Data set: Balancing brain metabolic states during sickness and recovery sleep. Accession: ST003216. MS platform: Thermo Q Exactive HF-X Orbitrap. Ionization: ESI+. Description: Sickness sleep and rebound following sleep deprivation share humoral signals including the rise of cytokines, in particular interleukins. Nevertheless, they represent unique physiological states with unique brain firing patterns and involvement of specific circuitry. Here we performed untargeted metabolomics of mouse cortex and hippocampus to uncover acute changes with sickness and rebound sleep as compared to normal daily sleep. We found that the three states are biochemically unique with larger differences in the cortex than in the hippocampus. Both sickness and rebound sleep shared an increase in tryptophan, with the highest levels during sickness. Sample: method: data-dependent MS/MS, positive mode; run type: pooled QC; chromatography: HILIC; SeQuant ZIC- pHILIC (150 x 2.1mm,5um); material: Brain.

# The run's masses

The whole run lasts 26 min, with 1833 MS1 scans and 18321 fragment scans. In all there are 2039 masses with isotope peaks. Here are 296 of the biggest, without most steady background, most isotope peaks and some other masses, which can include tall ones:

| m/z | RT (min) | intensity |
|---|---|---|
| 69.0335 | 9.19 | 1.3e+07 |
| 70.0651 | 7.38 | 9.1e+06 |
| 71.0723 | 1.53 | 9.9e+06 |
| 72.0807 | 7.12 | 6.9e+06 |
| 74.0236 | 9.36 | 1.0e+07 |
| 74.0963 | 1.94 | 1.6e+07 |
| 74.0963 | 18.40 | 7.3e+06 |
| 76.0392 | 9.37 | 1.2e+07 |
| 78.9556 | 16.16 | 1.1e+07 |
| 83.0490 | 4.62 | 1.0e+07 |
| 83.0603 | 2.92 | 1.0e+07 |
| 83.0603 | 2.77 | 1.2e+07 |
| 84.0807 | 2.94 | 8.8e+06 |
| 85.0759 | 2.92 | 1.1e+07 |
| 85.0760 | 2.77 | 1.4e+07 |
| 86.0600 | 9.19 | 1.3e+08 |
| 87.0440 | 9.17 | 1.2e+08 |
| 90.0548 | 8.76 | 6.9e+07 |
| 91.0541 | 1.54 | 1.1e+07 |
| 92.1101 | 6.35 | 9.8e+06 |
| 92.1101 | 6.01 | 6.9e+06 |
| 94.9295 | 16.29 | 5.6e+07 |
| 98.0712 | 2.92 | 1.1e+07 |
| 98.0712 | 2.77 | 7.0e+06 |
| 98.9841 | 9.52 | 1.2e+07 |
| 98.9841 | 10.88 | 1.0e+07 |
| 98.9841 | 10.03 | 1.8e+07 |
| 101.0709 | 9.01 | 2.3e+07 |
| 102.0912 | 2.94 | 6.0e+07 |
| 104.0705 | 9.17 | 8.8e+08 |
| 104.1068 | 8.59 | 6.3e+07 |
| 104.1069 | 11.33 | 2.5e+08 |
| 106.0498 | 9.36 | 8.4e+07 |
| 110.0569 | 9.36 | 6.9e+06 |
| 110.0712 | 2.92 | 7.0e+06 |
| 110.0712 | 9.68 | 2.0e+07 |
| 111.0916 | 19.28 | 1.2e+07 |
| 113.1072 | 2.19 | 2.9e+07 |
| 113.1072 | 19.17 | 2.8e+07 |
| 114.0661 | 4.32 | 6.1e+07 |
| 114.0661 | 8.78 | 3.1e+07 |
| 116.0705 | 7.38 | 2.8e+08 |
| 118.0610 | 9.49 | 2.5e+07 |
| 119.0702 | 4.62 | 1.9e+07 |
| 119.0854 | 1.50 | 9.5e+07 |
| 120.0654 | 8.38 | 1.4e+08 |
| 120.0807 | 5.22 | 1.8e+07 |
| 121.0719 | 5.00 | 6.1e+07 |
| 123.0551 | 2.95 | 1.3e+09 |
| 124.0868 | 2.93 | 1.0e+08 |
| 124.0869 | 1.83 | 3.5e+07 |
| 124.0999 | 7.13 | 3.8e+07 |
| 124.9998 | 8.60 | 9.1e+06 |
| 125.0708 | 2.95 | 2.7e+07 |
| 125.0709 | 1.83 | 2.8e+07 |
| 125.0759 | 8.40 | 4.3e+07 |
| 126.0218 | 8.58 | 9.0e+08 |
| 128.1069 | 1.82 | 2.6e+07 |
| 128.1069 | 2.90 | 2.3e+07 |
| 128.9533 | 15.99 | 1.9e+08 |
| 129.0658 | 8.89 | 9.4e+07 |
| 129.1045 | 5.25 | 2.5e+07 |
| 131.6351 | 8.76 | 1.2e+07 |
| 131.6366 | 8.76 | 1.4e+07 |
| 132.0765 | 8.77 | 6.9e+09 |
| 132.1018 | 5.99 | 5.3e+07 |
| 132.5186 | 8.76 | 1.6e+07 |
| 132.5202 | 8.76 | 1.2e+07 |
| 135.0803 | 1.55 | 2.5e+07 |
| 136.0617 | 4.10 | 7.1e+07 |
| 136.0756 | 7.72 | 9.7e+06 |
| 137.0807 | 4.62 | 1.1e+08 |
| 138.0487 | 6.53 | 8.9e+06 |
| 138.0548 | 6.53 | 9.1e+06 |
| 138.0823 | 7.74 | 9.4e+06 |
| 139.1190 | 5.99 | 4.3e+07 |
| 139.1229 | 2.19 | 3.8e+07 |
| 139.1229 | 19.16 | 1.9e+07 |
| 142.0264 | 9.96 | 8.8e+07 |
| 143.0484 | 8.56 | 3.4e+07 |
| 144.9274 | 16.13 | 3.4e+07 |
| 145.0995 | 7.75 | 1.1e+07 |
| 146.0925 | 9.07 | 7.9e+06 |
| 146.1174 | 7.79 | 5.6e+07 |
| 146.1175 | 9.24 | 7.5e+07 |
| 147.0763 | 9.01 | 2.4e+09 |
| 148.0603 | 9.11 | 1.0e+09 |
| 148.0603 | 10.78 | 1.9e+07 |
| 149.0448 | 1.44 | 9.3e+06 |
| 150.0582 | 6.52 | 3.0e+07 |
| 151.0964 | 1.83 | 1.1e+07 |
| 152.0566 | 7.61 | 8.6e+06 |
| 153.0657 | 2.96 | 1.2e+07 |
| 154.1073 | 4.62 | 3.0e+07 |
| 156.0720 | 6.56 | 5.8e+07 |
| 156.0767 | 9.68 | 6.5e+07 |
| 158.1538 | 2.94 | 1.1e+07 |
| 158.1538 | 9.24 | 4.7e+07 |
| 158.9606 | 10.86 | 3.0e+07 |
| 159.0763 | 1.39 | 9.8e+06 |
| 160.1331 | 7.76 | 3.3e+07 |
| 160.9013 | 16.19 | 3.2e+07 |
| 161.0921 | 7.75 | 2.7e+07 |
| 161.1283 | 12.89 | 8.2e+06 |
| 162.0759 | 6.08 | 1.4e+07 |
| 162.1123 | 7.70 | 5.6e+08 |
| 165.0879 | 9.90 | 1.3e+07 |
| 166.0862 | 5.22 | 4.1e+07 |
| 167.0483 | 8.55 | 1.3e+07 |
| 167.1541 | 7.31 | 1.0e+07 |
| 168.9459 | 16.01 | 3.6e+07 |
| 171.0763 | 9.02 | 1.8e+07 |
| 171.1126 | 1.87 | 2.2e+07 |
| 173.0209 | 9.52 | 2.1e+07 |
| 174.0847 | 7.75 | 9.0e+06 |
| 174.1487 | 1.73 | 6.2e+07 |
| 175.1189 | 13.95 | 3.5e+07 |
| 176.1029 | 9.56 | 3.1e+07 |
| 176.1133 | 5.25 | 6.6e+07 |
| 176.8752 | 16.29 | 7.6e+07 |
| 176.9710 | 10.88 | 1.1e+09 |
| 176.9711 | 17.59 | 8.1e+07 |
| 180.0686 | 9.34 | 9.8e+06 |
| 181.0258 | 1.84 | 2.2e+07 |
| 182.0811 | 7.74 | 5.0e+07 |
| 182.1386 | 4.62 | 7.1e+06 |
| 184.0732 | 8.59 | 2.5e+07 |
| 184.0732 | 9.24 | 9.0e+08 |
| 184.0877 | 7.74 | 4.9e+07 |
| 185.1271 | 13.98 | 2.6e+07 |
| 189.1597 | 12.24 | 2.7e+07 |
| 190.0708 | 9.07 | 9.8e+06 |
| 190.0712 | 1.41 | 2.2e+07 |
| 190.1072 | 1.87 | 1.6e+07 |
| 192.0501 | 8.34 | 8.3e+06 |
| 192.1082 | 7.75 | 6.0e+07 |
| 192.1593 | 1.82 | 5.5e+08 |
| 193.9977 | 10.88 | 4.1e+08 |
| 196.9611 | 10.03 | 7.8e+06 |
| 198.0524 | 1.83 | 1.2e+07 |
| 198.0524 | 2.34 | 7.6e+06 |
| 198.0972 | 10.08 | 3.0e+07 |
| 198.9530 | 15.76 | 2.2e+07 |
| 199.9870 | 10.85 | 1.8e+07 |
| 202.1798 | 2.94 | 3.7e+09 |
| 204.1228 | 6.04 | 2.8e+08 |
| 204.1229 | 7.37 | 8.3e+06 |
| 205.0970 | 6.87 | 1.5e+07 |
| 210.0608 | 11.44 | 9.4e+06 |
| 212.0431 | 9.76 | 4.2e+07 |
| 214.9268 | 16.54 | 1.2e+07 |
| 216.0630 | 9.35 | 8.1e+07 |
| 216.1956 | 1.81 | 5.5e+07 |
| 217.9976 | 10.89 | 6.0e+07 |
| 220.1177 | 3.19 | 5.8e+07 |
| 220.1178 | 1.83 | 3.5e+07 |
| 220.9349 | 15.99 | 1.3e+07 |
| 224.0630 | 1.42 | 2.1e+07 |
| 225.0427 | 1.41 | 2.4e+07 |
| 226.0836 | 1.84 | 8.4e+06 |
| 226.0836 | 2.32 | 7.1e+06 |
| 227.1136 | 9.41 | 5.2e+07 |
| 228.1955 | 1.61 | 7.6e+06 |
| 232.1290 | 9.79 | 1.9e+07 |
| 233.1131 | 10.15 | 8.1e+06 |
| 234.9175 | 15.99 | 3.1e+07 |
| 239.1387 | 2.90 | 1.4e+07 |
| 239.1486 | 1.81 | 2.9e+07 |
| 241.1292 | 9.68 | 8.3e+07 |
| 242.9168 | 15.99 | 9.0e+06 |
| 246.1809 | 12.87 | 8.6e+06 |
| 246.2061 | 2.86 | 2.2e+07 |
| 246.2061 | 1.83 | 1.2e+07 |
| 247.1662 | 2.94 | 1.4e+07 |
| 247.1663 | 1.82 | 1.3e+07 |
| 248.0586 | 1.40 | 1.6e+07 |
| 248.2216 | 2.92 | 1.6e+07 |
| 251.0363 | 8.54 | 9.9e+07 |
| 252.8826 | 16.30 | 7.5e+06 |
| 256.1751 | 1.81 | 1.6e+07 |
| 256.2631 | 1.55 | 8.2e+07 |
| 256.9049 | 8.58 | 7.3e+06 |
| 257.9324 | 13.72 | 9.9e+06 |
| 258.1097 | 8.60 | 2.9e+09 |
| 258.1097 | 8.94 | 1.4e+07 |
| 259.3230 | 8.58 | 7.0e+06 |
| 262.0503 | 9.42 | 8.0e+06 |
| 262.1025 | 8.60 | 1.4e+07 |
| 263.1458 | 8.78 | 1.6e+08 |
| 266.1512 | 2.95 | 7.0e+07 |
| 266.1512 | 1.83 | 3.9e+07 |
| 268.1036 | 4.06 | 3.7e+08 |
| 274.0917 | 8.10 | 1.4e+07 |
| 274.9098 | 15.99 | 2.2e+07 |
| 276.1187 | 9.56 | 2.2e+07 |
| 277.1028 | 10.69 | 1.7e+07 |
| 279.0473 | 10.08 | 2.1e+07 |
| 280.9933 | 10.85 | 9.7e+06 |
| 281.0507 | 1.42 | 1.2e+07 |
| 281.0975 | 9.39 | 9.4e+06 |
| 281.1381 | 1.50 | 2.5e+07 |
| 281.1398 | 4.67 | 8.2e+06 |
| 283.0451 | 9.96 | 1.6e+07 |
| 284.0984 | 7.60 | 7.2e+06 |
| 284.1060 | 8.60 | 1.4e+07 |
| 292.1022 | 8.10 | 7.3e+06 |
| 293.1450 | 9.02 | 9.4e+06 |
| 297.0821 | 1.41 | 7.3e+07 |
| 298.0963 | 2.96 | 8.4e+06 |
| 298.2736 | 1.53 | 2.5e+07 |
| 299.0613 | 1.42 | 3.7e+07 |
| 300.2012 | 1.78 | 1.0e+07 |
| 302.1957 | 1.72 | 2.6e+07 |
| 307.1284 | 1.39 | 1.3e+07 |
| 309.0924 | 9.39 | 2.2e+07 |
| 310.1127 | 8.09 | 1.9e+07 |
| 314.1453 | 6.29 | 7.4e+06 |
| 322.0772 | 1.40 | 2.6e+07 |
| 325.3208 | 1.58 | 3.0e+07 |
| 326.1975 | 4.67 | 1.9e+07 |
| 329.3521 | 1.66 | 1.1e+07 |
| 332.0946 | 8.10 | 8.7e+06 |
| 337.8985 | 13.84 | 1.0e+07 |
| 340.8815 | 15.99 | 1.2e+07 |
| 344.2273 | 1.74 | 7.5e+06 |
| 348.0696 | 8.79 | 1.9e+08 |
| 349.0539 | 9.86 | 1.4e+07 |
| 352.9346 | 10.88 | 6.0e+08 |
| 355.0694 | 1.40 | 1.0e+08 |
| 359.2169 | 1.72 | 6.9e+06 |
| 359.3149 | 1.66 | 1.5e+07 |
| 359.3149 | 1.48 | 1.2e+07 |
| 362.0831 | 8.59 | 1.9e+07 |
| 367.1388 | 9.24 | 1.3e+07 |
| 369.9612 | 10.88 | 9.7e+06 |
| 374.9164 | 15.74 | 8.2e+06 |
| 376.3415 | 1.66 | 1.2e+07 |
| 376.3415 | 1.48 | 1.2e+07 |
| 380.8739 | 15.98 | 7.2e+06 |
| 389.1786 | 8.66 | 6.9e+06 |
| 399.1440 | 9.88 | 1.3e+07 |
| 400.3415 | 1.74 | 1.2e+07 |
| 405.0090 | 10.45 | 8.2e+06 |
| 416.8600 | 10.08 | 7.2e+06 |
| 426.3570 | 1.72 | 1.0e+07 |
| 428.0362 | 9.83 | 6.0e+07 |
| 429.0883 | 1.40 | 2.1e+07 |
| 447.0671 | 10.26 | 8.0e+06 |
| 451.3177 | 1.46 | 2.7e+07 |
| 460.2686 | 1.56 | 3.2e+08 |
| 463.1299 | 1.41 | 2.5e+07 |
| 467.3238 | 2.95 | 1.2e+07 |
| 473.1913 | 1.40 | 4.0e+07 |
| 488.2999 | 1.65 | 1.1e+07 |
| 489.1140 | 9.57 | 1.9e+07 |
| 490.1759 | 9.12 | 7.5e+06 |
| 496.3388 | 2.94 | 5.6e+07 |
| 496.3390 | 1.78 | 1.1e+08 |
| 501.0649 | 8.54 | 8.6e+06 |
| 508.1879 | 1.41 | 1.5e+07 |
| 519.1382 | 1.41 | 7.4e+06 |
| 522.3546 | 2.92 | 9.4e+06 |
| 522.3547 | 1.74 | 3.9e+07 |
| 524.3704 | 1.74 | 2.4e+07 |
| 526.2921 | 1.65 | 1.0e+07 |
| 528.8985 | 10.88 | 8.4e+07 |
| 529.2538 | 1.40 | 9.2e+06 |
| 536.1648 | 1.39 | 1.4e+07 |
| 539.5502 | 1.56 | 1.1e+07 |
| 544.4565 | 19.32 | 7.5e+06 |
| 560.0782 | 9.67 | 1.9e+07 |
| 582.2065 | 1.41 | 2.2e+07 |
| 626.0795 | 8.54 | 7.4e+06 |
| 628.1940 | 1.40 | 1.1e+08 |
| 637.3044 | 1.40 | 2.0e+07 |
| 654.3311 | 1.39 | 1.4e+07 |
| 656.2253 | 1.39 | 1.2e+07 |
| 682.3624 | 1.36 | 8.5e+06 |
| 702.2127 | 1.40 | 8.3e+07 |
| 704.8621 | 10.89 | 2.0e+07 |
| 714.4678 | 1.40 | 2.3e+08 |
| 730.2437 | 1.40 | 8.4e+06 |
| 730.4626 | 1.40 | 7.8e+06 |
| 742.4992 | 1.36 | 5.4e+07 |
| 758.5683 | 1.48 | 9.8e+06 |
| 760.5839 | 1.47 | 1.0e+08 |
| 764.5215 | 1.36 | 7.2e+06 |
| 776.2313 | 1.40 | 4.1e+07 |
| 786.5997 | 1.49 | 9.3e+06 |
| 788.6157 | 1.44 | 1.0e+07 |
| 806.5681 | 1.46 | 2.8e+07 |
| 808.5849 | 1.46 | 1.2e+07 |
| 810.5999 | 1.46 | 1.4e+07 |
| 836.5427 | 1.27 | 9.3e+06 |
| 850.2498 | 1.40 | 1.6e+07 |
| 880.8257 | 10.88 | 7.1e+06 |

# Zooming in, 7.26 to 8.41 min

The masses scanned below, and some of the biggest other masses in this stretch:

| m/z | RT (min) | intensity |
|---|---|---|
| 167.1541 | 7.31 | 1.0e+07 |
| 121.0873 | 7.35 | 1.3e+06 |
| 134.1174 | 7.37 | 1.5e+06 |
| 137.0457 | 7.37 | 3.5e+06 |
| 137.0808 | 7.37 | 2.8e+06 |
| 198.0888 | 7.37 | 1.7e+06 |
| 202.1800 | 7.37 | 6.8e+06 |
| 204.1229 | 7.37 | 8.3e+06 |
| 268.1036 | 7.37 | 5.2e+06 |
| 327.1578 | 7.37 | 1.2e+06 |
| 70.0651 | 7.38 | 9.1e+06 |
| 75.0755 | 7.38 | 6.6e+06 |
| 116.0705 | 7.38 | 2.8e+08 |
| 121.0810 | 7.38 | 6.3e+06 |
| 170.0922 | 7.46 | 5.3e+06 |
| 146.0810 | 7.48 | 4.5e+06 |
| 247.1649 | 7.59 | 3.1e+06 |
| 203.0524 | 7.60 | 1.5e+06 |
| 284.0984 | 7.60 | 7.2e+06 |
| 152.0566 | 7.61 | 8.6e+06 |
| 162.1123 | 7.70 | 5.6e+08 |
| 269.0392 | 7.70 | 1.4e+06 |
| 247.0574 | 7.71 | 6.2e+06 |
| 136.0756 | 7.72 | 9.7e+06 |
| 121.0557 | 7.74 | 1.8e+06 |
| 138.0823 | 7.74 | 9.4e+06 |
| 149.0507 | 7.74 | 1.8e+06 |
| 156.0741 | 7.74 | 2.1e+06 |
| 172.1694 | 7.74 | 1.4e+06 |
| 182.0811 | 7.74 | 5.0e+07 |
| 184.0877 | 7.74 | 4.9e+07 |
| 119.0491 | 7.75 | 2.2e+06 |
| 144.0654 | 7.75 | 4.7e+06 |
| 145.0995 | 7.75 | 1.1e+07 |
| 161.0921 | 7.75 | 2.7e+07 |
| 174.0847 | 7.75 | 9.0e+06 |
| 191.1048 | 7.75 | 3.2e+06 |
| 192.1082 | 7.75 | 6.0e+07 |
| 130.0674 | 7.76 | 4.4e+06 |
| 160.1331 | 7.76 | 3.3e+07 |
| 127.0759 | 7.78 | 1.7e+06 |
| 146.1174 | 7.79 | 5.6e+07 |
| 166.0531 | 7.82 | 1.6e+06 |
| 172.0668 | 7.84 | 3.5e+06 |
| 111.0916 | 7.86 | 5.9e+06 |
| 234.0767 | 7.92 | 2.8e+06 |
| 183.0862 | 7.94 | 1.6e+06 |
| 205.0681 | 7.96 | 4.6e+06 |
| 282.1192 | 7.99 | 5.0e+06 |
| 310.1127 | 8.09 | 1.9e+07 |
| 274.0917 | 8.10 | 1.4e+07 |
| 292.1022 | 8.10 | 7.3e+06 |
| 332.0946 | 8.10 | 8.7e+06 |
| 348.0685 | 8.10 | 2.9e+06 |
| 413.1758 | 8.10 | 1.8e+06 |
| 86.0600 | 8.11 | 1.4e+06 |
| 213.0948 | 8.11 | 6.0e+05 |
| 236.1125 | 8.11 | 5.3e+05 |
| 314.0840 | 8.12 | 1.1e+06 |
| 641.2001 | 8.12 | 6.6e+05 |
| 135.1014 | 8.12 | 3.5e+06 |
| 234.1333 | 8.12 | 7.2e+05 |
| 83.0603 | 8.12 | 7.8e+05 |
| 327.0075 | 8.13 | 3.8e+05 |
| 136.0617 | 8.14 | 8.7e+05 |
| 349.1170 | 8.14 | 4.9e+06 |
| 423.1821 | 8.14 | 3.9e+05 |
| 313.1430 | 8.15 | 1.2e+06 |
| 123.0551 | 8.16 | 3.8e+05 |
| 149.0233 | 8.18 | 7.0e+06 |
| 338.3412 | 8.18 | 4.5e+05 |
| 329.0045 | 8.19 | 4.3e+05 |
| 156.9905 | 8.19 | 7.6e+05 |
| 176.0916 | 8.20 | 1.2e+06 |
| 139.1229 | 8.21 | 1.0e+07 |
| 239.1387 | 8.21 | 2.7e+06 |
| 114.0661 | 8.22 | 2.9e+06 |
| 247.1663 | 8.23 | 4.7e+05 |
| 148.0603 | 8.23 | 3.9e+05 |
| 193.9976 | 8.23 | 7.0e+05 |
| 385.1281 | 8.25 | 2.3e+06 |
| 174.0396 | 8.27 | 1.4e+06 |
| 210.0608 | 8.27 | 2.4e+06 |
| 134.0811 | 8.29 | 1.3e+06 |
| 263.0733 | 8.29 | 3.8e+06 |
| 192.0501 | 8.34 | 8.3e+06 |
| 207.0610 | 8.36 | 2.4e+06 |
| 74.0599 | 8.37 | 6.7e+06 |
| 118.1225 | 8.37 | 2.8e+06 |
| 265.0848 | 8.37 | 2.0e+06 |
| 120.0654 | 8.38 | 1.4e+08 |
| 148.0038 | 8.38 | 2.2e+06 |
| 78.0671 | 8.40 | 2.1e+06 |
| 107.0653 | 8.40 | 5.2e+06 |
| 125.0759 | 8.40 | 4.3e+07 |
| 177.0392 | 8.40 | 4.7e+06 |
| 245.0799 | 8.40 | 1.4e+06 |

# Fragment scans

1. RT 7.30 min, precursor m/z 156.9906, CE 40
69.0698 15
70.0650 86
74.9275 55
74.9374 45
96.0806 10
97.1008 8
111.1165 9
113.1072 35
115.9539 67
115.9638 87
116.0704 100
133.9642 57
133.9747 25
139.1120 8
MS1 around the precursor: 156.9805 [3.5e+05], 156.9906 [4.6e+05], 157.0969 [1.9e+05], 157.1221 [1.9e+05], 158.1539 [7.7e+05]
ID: Likely inorganic or metal-containing ion. The spectrum may be mixed.

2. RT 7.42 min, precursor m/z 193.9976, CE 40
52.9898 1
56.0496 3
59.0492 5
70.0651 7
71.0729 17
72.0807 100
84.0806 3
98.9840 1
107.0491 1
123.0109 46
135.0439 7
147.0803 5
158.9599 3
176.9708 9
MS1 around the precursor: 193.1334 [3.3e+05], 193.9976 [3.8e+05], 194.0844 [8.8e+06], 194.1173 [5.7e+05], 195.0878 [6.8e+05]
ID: Likely formula CH6O6P2 ([M+NH4]+, ion CH10NO6P2+). Some main peaks are unassigned, so the spectrum may be mixed. The spectrum may be mixed.

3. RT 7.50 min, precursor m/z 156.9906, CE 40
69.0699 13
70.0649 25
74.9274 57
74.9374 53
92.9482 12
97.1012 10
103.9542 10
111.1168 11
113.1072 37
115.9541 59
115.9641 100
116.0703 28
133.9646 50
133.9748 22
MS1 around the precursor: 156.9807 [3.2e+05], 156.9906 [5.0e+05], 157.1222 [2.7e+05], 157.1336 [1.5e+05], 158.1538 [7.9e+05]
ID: Likely inorganic or metal-containing ion. The spectrum may be mixed.

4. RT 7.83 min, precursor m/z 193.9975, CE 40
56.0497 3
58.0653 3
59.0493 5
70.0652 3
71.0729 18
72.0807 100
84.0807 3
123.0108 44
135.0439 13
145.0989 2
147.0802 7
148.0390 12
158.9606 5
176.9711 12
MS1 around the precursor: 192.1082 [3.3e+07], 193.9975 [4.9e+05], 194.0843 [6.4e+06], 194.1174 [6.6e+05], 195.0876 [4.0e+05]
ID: Likely formula CH6O6P2 ([M+NH4]+, ion CH10NO6P2+). The spectrum may be mixed.

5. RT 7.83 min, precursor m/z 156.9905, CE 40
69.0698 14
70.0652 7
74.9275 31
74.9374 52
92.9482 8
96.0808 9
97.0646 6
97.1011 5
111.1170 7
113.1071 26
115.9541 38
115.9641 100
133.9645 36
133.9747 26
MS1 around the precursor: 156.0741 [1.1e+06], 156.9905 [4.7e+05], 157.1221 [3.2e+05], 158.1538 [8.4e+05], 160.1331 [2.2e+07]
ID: Likely inorganic or metal-containing ion. The spectrum may be mixed.

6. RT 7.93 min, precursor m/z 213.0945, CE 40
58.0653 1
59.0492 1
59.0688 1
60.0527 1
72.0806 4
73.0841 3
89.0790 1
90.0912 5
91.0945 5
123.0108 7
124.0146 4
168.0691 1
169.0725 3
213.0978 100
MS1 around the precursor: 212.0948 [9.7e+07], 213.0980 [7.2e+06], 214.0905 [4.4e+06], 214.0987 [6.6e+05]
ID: Small ions: 90.0912 C4H12NO+, 59.0492 C3H7O+, 58.0653 C3H8N+. No confident formula. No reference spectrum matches. The spectrum may be mixed.

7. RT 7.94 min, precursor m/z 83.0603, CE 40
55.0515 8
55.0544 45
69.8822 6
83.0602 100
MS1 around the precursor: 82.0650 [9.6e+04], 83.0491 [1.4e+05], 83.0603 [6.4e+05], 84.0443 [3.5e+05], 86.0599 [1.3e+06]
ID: Likely formula C4H6N2 ([M+H]+, ion C4H7N2+).

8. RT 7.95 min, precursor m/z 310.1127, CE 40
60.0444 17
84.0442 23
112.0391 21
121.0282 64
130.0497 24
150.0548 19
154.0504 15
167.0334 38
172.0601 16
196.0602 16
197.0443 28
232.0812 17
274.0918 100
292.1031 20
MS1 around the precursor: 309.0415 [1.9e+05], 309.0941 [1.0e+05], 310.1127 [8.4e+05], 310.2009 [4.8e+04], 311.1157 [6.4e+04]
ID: N-acetylneuraminate, C11H19NO9, [M+H]+, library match (level 2). SMILES CC(=O)NC1C(O)CC(O)(C(=O)O)OC1C(O)C(O)CO The spectrum does not separate it from Aceneuramic acid (CC(=O)NC(C(O)CC(=O)C(=O)O)C(O)C(O)C(O)CO). Compound class: Organooxygen compounds.
Annotated peaks: 60.0444 C2H6NO+; 84.0442 C4H6NO+; 112.0391 C5H6NO2+; 121.0282 C7H5O2+; 130.0497 C5H8NO3+; 150.0548 C8H8NO2+; 154.0504 C7H8NO3+; 167.0334 C8H7O4+; 172.0601 C7H10NO4+; 196.0602 C9H10NO4+; 197.0443 C9H9O5+; 232.0812 C9H14NO6+; 274.0918 C11H16NO7+; 292.1031 C11H18NO8+

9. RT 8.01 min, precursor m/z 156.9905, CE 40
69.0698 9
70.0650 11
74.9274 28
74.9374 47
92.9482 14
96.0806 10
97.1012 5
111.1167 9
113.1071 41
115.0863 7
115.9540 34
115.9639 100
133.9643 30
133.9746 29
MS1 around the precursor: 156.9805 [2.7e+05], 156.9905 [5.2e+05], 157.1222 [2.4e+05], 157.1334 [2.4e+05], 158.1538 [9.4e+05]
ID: Likely inorganic or metal-containing ion. The spectrum may be mixed.

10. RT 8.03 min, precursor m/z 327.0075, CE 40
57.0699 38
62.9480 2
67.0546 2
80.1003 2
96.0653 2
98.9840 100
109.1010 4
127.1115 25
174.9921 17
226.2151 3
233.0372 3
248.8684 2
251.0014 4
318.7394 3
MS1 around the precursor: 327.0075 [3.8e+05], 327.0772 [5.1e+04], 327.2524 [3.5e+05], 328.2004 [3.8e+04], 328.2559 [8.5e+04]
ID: Tentative composition C9H19Cl3O4P+. The spectrum may be mixed.
Annotated peaks: 57.0699 C4H9+; 127.1115 C8H15O+

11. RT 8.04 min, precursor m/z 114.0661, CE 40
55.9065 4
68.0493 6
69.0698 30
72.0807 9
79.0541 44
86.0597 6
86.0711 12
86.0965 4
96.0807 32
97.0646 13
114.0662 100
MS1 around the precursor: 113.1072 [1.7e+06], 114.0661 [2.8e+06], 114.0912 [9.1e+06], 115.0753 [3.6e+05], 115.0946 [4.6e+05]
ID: Tentative composition C4H8N3O+. The call may need more than this one scan. The spectrum may be mixed.

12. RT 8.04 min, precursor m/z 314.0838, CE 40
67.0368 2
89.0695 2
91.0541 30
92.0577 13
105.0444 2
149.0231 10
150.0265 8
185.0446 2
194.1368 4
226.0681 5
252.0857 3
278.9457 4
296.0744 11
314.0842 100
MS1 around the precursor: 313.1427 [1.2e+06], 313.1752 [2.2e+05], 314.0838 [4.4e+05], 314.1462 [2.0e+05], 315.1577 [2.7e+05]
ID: Small ions: 105.0444 C6H5N2+, 91.0541 C7H7+. Often a marker: 91.0541 (benzyl or tropylium); isomers are possible. No confident formula. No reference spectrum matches.

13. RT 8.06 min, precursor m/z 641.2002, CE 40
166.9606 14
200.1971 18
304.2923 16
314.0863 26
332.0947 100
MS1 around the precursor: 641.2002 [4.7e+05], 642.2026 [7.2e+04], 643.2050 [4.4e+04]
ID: Comes out with scan 8, and together they fit one molecule, C11H19NO9, as [M+H]+ there and [2M+Na]+ here. [2M+Na]+ of C11H19NO9; best candidate, uncertain: N-acetylneuraminate, CC(=O)NC1C(O)CC(O)(C(=O)O)OC1C(O)C(O)CO. Class: Organooxygen compounds. This ion alone may not settle the call.
Annotated peaks: 314.0863 C13H16NO8+; 332.0947 C11H19NNaO9+

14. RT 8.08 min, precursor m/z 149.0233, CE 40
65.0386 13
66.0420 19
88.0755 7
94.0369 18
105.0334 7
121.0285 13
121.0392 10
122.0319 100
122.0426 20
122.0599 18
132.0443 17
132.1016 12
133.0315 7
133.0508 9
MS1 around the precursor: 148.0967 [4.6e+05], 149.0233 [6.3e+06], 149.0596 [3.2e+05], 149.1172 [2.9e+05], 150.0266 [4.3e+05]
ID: Tentative composition C8H5O3+. Some main peaks are unassigned, so the spectrum may be mixed.

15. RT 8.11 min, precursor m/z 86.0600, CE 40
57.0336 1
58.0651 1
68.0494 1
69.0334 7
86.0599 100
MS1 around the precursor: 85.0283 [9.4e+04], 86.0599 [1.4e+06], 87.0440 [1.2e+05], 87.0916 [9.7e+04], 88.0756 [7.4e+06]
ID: Tentatively 2-Pyrrolidinone, OC1=NCCC1 or a related isomer (C4H7NO, [M+H]+).
Annotated peaks: 57.0336 C3H5O+; 58.0651 C3H8N+; 68.0494 C4H6N+; 69.0334 C4H5O+; 86.0599 precursor
Possible structures (probability): 2-Pyrrolidinone, OC1=NCCC1 as [M+H]+, p=16%; gamma-Aminobutyric acid, NCCCC(=O)O as [M+H-H2O]+, p=5%; not listed, p=79%

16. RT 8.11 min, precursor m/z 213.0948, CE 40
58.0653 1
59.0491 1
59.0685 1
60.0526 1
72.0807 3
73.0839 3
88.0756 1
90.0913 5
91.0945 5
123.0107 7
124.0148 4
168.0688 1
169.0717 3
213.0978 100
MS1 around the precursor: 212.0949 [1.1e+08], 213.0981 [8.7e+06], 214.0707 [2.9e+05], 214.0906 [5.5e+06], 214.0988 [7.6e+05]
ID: Small ions: 169.0717 C6H9N4O2+, 90.0913 C4H12NO+, 88.0756 C4H10NO+, 59.0491 C3H7O+, 58.0653 C3H8N+. No confident formula. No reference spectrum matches. The spectrum may be mixed.

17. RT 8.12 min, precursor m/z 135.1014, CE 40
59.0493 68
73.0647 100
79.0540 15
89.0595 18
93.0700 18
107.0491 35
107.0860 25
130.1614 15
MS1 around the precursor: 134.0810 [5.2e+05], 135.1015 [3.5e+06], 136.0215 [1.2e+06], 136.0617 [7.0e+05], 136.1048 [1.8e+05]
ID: Likely formula C6H14O3 ([M+H]+, ion C6H15O3+). Class: Organooxygen compounds. This scan alone may not settle the call.
Annotated peaks: 59.0493 C3H7O+; 73.0647 C4H9O+; 89.0595 C4H9O2+
Possible structures for C6H14O3 [M+H]+ (probability): 2-(2-Ethoxyethoxy)ethanol, CCOCCOCCO, p=41%; not listed, p=59%

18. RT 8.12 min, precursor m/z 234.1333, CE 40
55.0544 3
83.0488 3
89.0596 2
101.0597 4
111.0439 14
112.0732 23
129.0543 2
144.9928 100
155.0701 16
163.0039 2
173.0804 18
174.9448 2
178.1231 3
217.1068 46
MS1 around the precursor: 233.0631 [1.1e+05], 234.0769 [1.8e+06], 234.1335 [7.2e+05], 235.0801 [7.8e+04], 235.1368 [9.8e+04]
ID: Composition C10H20NO5+; not identified further. The spectrum may be mixed.

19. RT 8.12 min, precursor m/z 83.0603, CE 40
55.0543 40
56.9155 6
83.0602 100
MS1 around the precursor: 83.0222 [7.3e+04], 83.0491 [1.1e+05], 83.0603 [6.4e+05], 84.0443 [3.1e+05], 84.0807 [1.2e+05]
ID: Composition C4H7N2+; not identified further. This scan alone may not settle the call.

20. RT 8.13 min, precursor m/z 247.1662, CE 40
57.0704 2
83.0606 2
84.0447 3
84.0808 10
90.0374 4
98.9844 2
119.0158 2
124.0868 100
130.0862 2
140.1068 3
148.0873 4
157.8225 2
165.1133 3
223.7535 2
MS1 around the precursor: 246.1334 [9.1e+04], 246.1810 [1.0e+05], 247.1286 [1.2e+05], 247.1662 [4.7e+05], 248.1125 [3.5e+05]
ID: Tentative composition C12H19N6+.
Annotated peaks: 84.0808 C5H10N+; 124.0868 C6H10N3+; 148.0873 C8H10N3+

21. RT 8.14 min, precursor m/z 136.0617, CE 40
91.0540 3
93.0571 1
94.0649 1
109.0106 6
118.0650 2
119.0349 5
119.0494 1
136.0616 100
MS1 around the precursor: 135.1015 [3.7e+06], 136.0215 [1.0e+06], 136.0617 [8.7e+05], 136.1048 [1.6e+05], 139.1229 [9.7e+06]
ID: Composition C5H6N5+; not identified further. This scan alone may not settle the call. The spectrum may be mixed.

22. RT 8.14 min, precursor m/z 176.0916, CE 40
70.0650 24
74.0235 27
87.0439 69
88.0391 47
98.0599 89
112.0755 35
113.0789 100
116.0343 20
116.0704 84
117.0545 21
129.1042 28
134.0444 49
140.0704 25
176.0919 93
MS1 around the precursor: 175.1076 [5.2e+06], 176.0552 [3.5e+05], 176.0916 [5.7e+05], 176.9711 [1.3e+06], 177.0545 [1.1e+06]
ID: Likely formula C7H13NO4 ([M+H]+, ion C7H14NO4+). Class: Carboxylic acids and derivatives. The spectrum may be mixed.
Annotated peaks: 70.0650 C4H8N+; 74.0235 C2H4NO2+; 87.0439 C4H7O2+; 88.0391 C3H6NO2+; 98.0599 C5H8NO+; 112.0755 C6H10NO+; 116.0343 C4H6NO3+; 116.0704 C5H10NO2+; 117.0545 C5H9O3+; 134.0444 C4H8NO4+; 140.0704 C7H10NO2+; 176.0919 precursor
Possible structures for C7H13NO4 [M+H]+ (probability): Spermidic acid, O=C(O)CCCNCCC(=O)O, p=36%; not listed, p=64%

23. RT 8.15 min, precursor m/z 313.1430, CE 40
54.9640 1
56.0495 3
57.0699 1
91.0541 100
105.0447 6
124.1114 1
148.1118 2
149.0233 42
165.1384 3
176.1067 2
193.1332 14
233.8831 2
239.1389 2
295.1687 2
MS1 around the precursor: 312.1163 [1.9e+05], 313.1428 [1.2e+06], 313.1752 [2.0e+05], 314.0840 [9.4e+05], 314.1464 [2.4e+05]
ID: Small ions: 105.0447 C6H5N2+, 91.0541 C7H7+. Often a marker: 91.0541 (benzyl or tropylium); isomers are possible. No confident formula. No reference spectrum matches.

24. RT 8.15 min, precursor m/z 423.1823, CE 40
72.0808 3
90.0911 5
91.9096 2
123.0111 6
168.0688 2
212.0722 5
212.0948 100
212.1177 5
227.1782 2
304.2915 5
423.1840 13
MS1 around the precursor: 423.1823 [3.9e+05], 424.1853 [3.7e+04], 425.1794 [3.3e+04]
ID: Tentative composition C14H35N2O8S2+.
Annotated peaks: 90.0911 C4H12NO+; 123.0111 C3H7O3S+; 212.0948 C7H18NO4S+; 423.1840 precursor

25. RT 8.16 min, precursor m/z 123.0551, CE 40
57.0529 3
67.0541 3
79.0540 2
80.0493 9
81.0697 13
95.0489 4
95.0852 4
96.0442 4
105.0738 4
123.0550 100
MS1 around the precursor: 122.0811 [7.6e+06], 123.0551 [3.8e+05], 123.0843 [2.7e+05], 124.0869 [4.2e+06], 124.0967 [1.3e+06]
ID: Composition C6H7N2O+; not identified further. The spectrum may be mixed.

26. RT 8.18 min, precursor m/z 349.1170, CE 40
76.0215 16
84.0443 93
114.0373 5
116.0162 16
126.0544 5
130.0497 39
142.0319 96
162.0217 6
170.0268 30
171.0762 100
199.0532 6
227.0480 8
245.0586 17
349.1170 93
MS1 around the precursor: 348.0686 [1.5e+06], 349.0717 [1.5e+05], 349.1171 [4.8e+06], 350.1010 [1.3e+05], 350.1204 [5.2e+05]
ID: Likely formula C12H20N4O6S ([M+H]+, ion C12H21N4O6S+). Class: Carboxylic acids and derivatives.
Annotated peaks: 76.0215 C2H6NS+; 84.0443 C4H6NO+; 114.0373 C5H8NS+; 116.0162 C4H6NOS+; 126.0544 C6H8NO2+; 130.0497 C5H8NO3+; 142.0319 C6H8NOS+; 162.0217 C5H8NO3S+; 170.0268 C7H8NO2S+; 171.0762 C7H11N2O3+; 199.0532 C8H11N2O2S+; 227.0480 C9H11N2O3S+; 245.0586 C9H13N2O4S+; 349.1170 precursor

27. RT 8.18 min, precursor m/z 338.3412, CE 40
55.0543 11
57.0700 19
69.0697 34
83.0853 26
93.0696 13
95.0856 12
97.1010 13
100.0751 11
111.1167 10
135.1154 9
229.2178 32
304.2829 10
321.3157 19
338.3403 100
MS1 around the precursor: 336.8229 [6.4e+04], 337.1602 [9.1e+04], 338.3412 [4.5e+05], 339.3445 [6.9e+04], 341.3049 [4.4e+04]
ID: A weak lead: FA 22:1 amide, C22H43NO, [M+H]+.
Annotated peaks: 55.0543 C4H7+; 57.0700 C4H9+; 69.0697 C5H9+; 83.0853 C6H11+; 93.0696 C7H9+; 95.0856 C7H11+; 97.1010 C7H13+; 100.0751 C5H10NO+; 111.1167 C8H15+; 321.3157 C22H41O+; 338.3403 precursor

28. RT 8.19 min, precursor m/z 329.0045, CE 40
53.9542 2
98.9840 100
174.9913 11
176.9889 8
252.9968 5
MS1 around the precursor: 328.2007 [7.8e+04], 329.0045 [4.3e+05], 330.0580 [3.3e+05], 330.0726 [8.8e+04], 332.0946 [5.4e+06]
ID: Tentative composition C9H19Cl3O4P+. The selected precursor is its M+2 isotope peak.

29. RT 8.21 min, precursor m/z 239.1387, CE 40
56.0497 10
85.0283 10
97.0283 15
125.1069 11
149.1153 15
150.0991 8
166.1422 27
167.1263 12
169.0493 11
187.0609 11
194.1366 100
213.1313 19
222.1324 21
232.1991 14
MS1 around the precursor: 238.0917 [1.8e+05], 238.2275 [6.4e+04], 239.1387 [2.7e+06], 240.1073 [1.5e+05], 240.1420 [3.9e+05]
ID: Tentative composition C12H19N2O3+. The call may need more than this one scan. Some main peaks are unassigned, so the spectrum may be mixed.

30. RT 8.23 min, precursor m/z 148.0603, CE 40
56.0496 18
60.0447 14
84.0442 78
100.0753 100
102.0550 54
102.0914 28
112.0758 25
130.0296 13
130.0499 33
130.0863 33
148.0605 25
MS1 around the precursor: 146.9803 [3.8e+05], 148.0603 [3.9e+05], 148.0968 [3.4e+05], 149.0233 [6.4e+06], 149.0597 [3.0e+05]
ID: Composition C5H10NO4+; not identified further.

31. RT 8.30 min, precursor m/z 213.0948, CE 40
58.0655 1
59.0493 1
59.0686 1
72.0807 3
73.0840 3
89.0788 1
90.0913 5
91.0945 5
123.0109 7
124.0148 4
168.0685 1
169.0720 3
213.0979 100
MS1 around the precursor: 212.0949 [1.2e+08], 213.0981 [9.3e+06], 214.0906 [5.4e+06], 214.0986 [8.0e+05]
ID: Small ions: 90.0913 C4H12NO+, 59.0493 C3H7O+, 58.0655 C3H8N+. No confident formula. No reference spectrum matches. The spectrum may be mixed.

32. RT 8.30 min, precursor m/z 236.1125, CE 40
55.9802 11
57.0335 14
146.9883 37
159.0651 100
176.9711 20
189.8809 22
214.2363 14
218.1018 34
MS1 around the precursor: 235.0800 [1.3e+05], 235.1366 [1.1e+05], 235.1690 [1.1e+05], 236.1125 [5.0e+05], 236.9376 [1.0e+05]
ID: Composition C9H18NO6+; not identified further.
Annotated peaks: 57.0335 C3H5O+; 159.0651 C7H11O4+; 218.1018 C9H16NO5+

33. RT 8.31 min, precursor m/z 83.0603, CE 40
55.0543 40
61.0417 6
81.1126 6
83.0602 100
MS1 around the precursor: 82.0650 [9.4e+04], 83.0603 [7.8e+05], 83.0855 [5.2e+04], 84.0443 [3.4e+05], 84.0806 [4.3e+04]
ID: Composition C4H7N2+; not identified further.

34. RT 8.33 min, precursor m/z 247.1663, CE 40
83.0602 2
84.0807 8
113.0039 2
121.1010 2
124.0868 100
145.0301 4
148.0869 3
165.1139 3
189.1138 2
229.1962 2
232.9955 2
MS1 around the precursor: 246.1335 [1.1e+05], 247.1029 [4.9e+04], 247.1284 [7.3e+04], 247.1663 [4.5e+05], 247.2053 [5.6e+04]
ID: Tentative composition C12H19N6+.
Annotated peaks: 84.0807 C5H10N+; 124.0868 C6H10N3+

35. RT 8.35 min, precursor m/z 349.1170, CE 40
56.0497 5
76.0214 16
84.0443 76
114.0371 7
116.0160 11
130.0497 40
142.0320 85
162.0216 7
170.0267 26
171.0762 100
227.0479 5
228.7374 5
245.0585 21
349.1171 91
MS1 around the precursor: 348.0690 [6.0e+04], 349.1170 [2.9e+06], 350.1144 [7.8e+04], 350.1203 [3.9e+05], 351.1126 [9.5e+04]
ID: Likely formula C12H20N4O6S ([M+H]+, ion C12H21N4O6S+). Class: Carboxylic acids and derivatives.
Annotated peaks: 56.0497 C3H6N+; 76.0214 C2H6NS+; 84.0443 C4H6NO+; 114.0371 C5H8NS+; 116.0160 C4H6NOS+; 130.0497 C5H8NO3+; 142.0320 C6H8NOS+; 162.0216 C5H8NO3S+; 170.0267 C7H8NO2S+; 171.0762 C7H11N2O3+; 227.0479 C9H11N2O3S+; 245.0585 C9H13N2O4S+; 349.1171 precursor

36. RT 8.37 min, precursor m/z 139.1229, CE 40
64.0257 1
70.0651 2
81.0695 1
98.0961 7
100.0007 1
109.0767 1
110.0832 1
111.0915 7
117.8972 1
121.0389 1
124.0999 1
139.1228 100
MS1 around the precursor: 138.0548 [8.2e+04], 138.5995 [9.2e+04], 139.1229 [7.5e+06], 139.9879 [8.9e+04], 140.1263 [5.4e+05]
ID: Composition C8H15N2+; not identified further.
Annotated peaks: 70.0651 C4H8N+; 81.0695 C6H9+; 98.0961 C6H12N+; 109.0767 C6H9N2+; 111.0915 C6H11N2+; 139.1228 precursor

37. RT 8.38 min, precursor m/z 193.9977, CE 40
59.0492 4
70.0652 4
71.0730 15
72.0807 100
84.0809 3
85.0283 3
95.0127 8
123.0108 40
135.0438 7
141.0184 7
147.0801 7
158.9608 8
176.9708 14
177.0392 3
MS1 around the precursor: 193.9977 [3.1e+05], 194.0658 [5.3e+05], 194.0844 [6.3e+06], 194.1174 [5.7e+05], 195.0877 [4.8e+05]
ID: Likely formula CH6O6P2 ([M+NH4]+, ion CH10NO6P2+). The spectrum may be mixed.

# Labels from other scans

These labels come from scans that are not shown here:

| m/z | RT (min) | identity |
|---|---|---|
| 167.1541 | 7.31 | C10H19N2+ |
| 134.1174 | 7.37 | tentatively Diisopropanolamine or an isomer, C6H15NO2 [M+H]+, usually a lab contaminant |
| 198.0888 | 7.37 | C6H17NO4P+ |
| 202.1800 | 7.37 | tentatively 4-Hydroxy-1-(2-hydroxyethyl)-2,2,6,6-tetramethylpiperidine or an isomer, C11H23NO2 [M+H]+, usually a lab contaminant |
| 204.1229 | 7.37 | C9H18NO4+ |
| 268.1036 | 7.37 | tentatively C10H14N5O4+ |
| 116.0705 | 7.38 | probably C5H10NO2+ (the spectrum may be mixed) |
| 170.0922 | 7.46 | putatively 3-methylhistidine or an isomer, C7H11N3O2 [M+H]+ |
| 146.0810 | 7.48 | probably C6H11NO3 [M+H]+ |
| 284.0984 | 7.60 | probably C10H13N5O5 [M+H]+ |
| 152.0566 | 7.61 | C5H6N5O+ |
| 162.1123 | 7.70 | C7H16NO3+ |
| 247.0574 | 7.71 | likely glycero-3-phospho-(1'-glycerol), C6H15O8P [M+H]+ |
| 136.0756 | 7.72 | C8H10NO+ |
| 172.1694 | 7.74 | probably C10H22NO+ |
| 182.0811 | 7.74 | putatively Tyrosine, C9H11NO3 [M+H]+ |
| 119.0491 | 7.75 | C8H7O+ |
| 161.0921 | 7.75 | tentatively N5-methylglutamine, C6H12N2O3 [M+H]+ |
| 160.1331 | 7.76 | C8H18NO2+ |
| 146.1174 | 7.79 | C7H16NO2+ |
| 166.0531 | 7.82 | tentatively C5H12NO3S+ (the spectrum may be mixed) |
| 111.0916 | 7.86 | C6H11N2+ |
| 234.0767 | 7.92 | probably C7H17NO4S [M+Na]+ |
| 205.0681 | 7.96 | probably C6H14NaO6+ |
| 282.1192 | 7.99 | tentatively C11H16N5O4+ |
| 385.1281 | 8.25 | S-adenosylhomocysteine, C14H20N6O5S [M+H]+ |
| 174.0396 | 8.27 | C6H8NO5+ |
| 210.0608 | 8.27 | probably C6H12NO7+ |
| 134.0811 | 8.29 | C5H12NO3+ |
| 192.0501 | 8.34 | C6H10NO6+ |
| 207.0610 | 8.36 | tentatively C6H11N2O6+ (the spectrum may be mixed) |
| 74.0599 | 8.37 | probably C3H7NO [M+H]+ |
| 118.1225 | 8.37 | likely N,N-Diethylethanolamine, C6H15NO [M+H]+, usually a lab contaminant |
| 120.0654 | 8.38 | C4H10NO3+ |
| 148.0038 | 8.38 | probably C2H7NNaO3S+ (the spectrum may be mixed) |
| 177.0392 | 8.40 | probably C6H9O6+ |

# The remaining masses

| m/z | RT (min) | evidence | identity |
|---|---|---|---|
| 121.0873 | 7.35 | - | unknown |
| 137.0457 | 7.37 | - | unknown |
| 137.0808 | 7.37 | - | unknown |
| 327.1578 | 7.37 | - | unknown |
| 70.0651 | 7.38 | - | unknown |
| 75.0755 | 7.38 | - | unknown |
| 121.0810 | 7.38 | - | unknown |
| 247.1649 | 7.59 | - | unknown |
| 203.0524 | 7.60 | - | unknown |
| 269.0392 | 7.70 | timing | probably [M+Na]+ of the molecule that gives 247.0574 (likely glycero-3-phospho-(1'-glycerol)) |
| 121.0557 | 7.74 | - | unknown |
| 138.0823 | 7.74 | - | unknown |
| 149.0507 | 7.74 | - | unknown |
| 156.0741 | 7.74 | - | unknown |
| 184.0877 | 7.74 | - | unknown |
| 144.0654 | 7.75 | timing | probably [M+H-NH3]+ of the molecule that gives 161.0921 (tentatively N5-methylglutamine) |
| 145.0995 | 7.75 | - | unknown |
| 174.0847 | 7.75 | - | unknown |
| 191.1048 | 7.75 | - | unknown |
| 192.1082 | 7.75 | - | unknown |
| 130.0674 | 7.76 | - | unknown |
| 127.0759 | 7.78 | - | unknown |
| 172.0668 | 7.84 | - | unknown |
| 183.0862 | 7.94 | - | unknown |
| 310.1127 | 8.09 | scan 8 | putatively N-acetylneuraminate or an isomer, C11H19NO9 [M+H]+ |
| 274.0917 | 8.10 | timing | probably [M+H-2H2O]+ of the molecule that gives 310.1127 (putatively N-acetylneuraminate or an isomer) |
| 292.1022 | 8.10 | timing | probably [M+H-H2O]+ of the molecule that gives 310.1127 (putatively N-acetylneuraminate or an isomer) |
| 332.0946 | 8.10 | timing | probably [M+Na]+ of the molecule that gives 310.1127 (putatively N-acetylneuraminate or an isomer) |
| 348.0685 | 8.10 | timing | probably [M+K]+ of the molecule that gives 310.1127 (putatively N-acetylneuraminate or an isomer) |
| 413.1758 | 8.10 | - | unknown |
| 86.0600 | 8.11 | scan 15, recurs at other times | tentatively 2-Pyrrolidinone or an isomer, C4H7NO [M+H]+ (perhaps background, or a peak's tail) |
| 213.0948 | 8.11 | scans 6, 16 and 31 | unknown |
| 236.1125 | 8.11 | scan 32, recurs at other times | C9H18NO6+ (perhaps background, or a peak's tail) |
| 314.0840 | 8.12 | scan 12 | unknown |
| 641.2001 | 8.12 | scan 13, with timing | probably [2M+Na]+ of the molecule that gives 310.1127 (putatively N-acetylneuraminate or an isomer) |
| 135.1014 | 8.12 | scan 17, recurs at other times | probably C6H14O3 [M+H]+ (perhaps background, or a peak's tail) |
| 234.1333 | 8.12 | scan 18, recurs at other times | probably C10H20NO5+ (the spectrum may be mixed) (perhaps background, or a peak's tail) |
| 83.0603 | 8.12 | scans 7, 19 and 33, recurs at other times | probably C4H6N2 [M+H]+ (perhaps background, or a peak's tail) |
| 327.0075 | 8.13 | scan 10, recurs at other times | tentatively C9H19Cl3O4P+ (the spectrum may be mixed) (perhaps background, or a peak's tail) |
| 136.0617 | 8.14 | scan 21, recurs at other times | probably C5H6N5+ (the spectrum may be mixed) (perhaps background, or a peak's tail) |
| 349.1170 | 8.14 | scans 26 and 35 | probably C12H20N4O6S [M+H]+ |
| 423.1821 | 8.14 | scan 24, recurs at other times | tentatively C14H35N2O8S2+ (perhaps background, or a peak's tail) |
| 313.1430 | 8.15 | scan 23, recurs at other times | unknown (perhaps background, or a peak's tail) |
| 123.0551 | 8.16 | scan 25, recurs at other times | probably C6H7N2O+ (the spectrum may be mixed) (perhaps background, or a peak's tail) |
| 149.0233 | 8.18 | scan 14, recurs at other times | tentatively C8H5O3+ (the spectrum may be mixed) (perhaps background, or a peak's tail) |
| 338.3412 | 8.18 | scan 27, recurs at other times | tentatively FA 22:1 amide, C22H43NO [M+H]+, usually a lab contaminant (perhaps background, or a peak's tail) |
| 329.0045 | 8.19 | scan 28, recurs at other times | perhaps an isotope peak of C9H19Cl3O4P+ (perhaps background, or a peak's tail) |
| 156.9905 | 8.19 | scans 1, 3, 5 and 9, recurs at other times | probably an inorganic or metal-containing ion (perhaps background, or a peak's tail) |
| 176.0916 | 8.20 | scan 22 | probably C7H13NO4 [M+H]+ (the spectrum may be mixed) |
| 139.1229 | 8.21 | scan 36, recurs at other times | C8H15N2+ (perhaps background, or a peak's tail) |
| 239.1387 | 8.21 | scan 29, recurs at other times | tentatively C12H19N2O3+ (the spectrum may be mixed) (perhaps background, or a peak's tail) |
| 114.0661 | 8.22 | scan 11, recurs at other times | tentatively C4H8N3O+ (the spectrum may be mixed) (perhaps background, or a peak's tail) |
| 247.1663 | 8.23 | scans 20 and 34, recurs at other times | tentatively C12H19N6+ (perhaps background, or a peak's tail) |
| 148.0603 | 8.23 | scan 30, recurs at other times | probably C5H10NO4+ (perhaps background, or a peak's tail) |
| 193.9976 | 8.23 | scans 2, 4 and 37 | probably CH6O6P2 [M+NH4]+ (the spectrum may be mixed) |
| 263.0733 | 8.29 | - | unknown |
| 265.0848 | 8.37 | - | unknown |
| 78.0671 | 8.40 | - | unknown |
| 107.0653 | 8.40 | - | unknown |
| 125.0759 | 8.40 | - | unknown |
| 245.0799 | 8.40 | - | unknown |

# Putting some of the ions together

- At 7.71 min, 2 masses probably come from one molecule, likely glycero-3-phospho-(1'-glycerol) (C6H15O8P): 247.0574 [M+H]+ and 269.0392 [M+Na]+.
- At 7.75 min, 2 masses probably come from one molecule, tentatively N5-methylglutamine (C6H12N2O3): 161.0921 [M+H]+ and 144.0654 [M+H-NH3]+.
- At 8.09 min, 6 masses probably come from one molecule, putatively N-acetylneuraminate or an isomer (C11H19NO9): 310.1127 [M+H]+, 332.0946 [M+Na]+, 348.0685 [M+K]+, 292.1022 [M+H-H2O]+, 274.0917 [M+H-2H2O]+ and 641.2001 [2M+Na]+.